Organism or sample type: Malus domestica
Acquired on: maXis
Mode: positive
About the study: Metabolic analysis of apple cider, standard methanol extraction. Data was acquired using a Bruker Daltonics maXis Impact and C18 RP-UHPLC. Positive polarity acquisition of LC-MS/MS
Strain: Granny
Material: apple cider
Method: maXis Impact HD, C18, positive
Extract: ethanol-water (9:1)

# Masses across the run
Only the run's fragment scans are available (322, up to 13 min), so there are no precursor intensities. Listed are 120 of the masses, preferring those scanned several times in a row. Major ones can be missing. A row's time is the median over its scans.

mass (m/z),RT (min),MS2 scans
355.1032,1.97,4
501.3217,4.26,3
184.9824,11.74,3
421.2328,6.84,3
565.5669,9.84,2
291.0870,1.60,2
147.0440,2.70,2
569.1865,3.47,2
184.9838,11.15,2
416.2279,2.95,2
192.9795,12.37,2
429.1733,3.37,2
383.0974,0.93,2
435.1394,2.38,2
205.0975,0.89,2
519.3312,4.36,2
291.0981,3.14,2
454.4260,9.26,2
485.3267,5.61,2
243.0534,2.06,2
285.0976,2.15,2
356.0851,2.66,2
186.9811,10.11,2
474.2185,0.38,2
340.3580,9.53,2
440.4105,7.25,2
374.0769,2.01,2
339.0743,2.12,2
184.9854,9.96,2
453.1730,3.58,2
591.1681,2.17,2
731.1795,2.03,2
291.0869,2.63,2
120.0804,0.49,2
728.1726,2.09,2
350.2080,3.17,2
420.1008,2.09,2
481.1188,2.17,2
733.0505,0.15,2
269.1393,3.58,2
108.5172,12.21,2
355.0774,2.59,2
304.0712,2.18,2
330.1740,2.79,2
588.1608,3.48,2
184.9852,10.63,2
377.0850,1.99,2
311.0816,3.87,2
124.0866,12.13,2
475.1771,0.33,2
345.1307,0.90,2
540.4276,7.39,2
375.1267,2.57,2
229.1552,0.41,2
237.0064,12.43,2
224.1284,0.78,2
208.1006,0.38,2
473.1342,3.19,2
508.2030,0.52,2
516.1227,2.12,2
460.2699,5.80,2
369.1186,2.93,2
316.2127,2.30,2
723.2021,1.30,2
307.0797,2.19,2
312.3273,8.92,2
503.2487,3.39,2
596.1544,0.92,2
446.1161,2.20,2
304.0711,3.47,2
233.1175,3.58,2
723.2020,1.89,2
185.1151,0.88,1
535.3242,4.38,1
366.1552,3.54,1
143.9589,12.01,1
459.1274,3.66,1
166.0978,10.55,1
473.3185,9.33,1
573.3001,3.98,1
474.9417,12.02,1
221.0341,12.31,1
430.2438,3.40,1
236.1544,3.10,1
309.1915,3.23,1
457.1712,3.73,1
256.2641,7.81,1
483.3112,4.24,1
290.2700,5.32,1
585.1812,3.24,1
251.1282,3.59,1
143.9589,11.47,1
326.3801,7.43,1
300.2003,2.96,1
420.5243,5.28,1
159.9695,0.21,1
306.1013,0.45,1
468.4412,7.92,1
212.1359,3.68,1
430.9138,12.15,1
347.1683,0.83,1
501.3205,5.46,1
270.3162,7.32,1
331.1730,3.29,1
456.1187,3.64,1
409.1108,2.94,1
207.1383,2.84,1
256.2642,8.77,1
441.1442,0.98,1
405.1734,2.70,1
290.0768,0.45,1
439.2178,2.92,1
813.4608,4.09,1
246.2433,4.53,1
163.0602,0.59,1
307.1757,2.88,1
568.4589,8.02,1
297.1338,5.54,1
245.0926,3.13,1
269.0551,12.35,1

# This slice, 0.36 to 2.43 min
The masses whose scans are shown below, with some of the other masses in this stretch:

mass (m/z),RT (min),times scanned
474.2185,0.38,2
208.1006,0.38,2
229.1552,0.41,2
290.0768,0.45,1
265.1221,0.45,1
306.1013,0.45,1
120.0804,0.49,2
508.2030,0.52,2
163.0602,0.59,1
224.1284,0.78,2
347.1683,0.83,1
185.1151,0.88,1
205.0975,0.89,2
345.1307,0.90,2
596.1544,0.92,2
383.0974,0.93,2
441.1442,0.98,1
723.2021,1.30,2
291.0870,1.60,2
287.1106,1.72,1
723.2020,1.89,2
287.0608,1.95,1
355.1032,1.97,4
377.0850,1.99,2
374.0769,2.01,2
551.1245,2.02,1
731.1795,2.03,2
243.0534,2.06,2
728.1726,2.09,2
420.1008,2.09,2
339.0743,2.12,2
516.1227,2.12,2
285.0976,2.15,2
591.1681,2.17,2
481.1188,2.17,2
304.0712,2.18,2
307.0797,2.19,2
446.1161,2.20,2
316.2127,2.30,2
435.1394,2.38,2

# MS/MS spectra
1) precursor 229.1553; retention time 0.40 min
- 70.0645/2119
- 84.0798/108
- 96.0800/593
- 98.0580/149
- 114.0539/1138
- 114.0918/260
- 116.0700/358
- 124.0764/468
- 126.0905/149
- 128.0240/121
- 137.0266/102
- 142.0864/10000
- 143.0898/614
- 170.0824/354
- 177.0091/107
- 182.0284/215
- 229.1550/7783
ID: Tentatively Tmap, CC(C(=O)N1CCCC1C(=O)[O-])[N+](C)(C)C (C11H21N2O3, [M]+).
Structure candidates, most likely first: Tmap, CC(C(=O)N1CCCC1C(=O)[O-])[N+](C)(C)C as [M]+, p=0.68; C[N+](C)(C)CCC(=O)N1CCCC1C(=O)O as [M]+ (in silico), p=0.03; other, p=0.29

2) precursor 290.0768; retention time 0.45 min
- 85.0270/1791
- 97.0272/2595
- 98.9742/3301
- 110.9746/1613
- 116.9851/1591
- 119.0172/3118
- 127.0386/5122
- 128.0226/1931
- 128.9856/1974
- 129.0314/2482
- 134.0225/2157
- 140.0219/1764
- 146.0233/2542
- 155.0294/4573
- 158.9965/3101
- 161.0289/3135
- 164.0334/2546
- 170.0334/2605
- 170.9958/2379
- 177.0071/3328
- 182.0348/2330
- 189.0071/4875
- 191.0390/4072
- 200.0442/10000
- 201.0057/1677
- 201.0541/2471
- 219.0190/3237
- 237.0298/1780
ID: Probably not a sample metabolite as such: calcium adduct ion, CaC6H20NO9+.

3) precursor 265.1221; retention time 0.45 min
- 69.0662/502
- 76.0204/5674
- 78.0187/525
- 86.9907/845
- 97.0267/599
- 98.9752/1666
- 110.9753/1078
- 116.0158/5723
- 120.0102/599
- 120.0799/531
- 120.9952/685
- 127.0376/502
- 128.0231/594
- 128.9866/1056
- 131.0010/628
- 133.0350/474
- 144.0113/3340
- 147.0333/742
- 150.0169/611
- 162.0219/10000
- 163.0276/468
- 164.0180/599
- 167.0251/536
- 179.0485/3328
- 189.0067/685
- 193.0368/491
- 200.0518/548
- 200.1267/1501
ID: Fragment formulas: 162.0219 C5H8NO3S+, 144.0113 C5H6NO2S+, 116.0158 C4H6NOS+, 76.0204 C2H6NS+. Ion formula probably C10H21N2O4S+. Class: Carboxylic acids and derivatives.
Structure candidates for C10H20N2O4S [M+H]+, most likely first: 3-methylbutanol-cysteinylglycinezwitterion, CC(C)(CCO)SCC(N)C(=O)NCC(=O)O, p=0.15; other, p=0.85

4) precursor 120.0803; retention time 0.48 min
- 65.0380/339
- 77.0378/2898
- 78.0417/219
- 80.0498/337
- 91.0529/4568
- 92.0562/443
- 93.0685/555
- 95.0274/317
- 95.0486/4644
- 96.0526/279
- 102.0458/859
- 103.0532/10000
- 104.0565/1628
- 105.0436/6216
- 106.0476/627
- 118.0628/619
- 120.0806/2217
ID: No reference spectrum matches. Formula: undetermined. Neutral losses: NH3 to 103.0532.

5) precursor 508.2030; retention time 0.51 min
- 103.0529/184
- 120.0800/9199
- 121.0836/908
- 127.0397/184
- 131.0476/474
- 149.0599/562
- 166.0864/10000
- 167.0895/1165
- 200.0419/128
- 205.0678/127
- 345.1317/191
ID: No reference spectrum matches. Formula: undetermined. Fragments with one fitting formula: 166.0864 C9H12NO2+, 120.0800 C8H10N+. Commonly read as 120.0800 (phenylalanine immonium), though other structures fit.

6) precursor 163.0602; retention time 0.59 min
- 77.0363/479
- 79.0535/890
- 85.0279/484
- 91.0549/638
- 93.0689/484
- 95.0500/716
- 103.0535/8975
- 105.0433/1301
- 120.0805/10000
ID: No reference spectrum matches. Formula: undetermined. Fragments with one fitting formula: 103.0535 C8H7+.

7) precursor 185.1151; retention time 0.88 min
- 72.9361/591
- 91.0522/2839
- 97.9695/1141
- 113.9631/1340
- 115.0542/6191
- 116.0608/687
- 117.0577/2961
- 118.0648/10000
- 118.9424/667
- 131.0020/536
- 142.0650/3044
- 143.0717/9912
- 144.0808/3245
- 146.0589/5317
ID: Ion formula probably C8H18NaO3+. May be an in-source fragment. Much of the strong signal is not assigned to this ion.

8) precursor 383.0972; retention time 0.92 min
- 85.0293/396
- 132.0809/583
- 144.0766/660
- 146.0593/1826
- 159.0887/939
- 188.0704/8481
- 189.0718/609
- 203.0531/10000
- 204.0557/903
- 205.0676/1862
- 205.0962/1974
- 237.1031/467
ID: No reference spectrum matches. Formula: undetermined. Fragments with one fitting formula: 146.0593 C9H8NO+, 144.0766 C5H10N3O2+, 132.0809 C9H10N+.

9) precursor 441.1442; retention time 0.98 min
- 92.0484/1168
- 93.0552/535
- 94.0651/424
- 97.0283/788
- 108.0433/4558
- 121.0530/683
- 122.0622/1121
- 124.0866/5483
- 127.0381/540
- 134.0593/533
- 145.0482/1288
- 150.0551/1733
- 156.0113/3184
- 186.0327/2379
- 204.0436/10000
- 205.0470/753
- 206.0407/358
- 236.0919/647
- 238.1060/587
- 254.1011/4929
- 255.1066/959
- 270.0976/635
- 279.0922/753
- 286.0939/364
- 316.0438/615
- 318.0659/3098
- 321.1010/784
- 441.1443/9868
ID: Fragments: 254.1011 C12H16NO5+, 124.0866 C6H10N3+, 108.0433 C6H6NO+. [M+H]+ of C18H24N4O7S, probably Cc1cc(C)nc(NS(=O)(=O)c2ccc(NC3OC(CO)C(O)C(O)C3O)cc2)n1. Class: Benzene and substituted derivatives.
Structure candidates for C18H24N4O7S [M+H]+, most likely first: Cc1cc(C)nc(NS(=O)(=O)c2ccc(NC3OC(CO)C(O)C(O)C3O)cc2)n1, p=0.76; other, p=0.24

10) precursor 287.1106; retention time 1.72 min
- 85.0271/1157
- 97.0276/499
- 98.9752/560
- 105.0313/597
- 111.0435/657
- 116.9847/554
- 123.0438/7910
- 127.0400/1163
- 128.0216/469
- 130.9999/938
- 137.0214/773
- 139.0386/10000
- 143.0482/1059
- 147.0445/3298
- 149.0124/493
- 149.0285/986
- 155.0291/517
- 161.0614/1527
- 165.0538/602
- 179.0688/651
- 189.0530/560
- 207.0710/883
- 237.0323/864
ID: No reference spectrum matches. Formula: undetermined. Fragments with one fitting formula: 139.0386 C7H7O3+, 123.0438 C7H7O2+, 111.0435 C6H7O2+.

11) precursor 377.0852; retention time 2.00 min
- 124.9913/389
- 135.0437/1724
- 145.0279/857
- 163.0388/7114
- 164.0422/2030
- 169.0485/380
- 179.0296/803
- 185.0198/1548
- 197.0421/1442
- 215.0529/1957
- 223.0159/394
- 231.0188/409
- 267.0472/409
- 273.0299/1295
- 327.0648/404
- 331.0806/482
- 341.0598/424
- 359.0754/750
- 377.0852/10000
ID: Fragment formulas: 215.0529 C7H12NaO6+, 185.0198 C9H6NaO3+, 163.0388 C9H7O3+, 135.0437 C8H7O2+. Tentatively Chlorogenic Acid, O=C(C=Cc1ccc(O)c(O)c1)OC1CC(O)(C(=O)O)CC(O)C1O (C16H18O9, [M+Na]+).
Structure candidates for C16H18O9 [M+Na]+, most likely first: Chlorogenic Acid, O=C(C=Cc1ccc(O)c(O)c1)OC1CC(O)(C(=O)O)CC(O)C1O, p=0.55; Cryptochlorogenic acid, O=C(C=Cc1ccc(O)c(O)c1)OC1C(O)CC(O)(C(=O)O)CC1O, p=0.13; 1-Caffeoylquinic acid, O=C(C=Cc1ccc(O)c(O)c1)OC1(C(=O)O)CC(O)C(O)C(O)C1, p=0.05; other, p=0.27

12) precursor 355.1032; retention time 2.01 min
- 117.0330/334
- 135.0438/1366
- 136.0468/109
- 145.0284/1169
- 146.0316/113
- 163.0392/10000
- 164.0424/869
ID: Appears at about the same time as scan 11, and the two masses fit one molecule, C16H18O9, as [M+Na]+ there and [M+H]+ here. Peaks explained: 163.0392 C9H7O3+, 145.0284 C9H5O2+, 135.0438 C8H7O2+, 117.0330 C8H5O+. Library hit: Chlorogenic Acid; C16H18O9; [M+H]+; O=C(C=Cc1ccc(O)c(O)c1)OC1CC(O)(C(=O)O)CC(O)C1O. The isomer Cryptochlorogenic acid (O=C(C=Cc1ccc(O)c(O)c1)OC1C(O)CC(O)(C(=O)O)CC1O) fits about as well. Compound class: Organooxygen compounds.

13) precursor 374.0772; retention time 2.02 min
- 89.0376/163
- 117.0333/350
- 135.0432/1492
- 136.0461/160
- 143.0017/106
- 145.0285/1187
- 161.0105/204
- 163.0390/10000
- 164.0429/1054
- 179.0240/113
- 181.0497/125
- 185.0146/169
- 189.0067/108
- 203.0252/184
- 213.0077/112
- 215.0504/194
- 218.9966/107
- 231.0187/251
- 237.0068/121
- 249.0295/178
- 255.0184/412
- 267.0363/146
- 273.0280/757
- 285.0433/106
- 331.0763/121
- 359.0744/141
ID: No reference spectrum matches. Formula: undetermined.

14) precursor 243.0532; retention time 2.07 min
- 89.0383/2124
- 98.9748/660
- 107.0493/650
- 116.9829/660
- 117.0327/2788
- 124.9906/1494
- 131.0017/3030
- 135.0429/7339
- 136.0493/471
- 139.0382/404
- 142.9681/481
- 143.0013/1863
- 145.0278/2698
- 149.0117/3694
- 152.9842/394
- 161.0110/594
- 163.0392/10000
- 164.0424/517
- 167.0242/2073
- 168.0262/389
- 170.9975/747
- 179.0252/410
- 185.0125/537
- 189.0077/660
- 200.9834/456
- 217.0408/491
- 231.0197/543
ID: Probably not a sample metabolite as such: calcium adduct ion, CaC7H13N3O4+.

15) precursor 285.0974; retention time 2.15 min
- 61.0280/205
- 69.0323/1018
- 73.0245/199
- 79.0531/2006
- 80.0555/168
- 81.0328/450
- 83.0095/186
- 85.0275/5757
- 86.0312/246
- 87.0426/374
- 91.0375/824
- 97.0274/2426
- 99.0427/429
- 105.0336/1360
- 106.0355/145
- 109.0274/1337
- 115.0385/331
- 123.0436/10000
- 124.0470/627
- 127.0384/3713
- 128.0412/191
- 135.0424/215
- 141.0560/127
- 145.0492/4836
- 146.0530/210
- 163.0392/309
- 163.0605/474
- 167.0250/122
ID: Assigned product ions: 123.0436 C7H7O2+, 85.0275 C4H5O2+. [M+H]+ of C13H16O7; probably Benzoyl-beta-D-glucoside, O=C(OC1OC(CO)C(O)C(O)C1O)c1ccccc1 or a near isomer. Class: Organooxygen compounds.

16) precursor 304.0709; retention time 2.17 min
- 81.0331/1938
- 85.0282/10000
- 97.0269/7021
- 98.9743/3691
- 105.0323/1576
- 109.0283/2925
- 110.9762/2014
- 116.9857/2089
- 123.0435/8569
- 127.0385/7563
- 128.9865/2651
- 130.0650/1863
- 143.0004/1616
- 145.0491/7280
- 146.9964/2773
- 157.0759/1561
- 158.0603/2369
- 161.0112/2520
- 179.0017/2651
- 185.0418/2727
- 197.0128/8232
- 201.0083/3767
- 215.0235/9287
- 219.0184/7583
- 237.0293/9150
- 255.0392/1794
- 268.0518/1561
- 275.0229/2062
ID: Reads as metal adduct ion.

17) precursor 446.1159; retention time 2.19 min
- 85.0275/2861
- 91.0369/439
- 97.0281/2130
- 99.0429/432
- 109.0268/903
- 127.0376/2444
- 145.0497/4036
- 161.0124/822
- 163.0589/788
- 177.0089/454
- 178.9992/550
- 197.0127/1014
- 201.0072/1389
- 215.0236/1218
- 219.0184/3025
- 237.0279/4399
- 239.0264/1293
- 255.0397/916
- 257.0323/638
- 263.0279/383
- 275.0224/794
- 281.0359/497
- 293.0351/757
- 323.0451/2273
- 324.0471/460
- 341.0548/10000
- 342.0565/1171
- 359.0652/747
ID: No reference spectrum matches. Formula: undetermined. Fragments with one fitting formula: 145.0497 C6H9O4+, 97.0281 C5H5O2+.

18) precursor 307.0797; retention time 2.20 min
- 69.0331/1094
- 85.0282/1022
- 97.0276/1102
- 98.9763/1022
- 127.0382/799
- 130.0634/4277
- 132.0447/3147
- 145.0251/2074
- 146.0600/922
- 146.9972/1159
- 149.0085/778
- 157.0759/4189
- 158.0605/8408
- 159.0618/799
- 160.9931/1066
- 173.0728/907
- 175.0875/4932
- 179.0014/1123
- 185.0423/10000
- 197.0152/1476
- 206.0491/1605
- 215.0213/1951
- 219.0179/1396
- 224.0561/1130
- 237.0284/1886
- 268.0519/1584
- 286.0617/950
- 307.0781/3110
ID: Appears at about the same time as scan 15, and the two masses fit one molecule, C13H16O7, as [M+H]+ there and [M+Na]+ here. That would make the ion C13H16NaO7+.

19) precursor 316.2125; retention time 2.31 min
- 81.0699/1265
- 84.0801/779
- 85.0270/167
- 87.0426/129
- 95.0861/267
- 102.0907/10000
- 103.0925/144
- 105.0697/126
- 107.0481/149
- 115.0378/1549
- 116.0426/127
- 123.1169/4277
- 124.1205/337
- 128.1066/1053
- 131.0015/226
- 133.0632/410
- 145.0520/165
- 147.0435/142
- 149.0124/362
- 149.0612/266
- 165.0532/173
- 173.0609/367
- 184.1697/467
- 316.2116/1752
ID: Fragment formulas: 128.1066 C7H14NO+, 123.1169 C9H15+, 115.0378 C5H7O3+, 102.0907 C5H12NO+, 84.0801 C5H10N+, 81.0699 C6H9+. Likely formula C16H29NO5 ([M+H]+, ion C16H30NO5+). Class: Fatty Acyls.
Structure candidates for C16H29NO5 [M+H]+, most likely first: COC(=O)CCC(=O)OCCN1C(C)(C)CC(O)CC1(C)C, p=0.11; CC1(C)CC(OC(=O)CCCC(=O)O)CC(C)(C)N1CCO (in silico), p=0.03; COC(=O)CCC(=O)OC1CC(C)(C)N(CCO)C(C)(C)C1 (in silico), p=0.03; other, p=0.83

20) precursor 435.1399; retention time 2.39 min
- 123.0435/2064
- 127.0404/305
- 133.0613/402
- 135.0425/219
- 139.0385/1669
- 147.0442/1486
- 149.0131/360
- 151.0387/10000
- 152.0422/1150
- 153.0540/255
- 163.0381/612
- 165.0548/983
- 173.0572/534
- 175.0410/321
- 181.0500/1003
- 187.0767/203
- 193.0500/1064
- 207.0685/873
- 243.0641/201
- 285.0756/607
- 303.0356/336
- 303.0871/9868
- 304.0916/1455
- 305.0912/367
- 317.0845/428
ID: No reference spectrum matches. Formula: undetermined. Fragments with one fitting formula: 139.0385 C7H7O3+, 123.0435 C7H7O2+.

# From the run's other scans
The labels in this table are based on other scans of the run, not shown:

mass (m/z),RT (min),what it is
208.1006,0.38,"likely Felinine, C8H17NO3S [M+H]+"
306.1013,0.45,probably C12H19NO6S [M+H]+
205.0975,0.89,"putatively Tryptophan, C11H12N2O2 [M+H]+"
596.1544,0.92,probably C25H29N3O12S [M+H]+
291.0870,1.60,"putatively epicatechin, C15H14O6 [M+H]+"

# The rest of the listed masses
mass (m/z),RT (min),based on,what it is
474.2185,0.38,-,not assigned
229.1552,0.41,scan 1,"tentatively Tmap, C11H21N2O3 [M]+"
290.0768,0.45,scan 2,probably a calcium adduct ion
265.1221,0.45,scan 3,tentatively C10H21N2O4S+
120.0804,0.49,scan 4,not assigned
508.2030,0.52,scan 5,not assigned
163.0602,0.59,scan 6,not assigned
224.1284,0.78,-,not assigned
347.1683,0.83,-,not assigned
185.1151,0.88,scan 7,tentatively C8H18NaO3+ (the spectrum may be mixed)
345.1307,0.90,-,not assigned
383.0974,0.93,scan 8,not assigned
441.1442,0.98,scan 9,"likely Cc1cc(C)nc(NS(=O)(=O)c2ccc(NC3OC(CO)C(O)C(O)C3O)cc2)n1, C18H24N4O7S [M+H]+"
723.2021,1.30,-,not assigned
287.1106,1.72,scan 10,not assigned
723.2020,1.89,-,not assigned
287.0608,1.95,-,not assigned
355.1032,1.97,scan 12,"putatively Chlorogenic Acid or an isomer, C16H18O9 [M+H]+"
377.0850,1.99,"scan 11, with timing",probably [M+Na]+ of the molecule that gives 355.1032 (putatively Chlorogenic Acid or an isomer)
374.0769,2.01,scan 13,not assigned
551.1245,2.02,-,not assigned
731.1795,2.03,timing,probably [2M+Na]+ of the molecule that gives 355.1032 (putatively Chlorogenic Acid or an isomer)
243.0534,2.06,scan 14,probably a calcium adduct ion
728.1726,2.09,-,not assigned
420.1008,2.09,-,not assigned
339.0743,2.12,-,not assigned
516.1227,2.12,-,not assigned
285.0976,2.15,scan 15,"likely Benzoyl-beta-D-glucoside or an isomer, C13H16O7 [M+H]+"
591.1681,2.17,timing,probably [2M+Na]+ of the molecule that gives 285.0976 (likely Benzoyl-beta-D-glucoside or an isomer)
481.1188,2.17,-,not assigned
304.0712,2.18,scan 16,probably a metal adduct ion
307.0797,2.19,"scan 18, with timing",probably [M+Na]+ of the molecule that gives 285.0976 (likely Benzoyl-beta-D-glucoside or an isomer)
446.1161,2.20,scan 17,not assigned
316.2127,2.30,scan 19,probably C16H29NO5 [M+H]+
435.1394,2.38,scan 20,not assigned

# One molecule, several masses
- At 1.97 min, 3 masses probably come from one molecule, putatively Chlorogenic Acid or an isomer (C16H18O9): 355.1032 [M+H]+, 377.0850 [M+Na]+ and 731.1795 [2M+Na]+.
- At 2.15 min, 3 masses probably come from one molecule, likely Benzoyl-beta-D-glucoside or an isomer (C13H16O7): 285.0976 [M+H]+, 307.0797 [M+Na]+ and 591.1681 [2M+Na]+.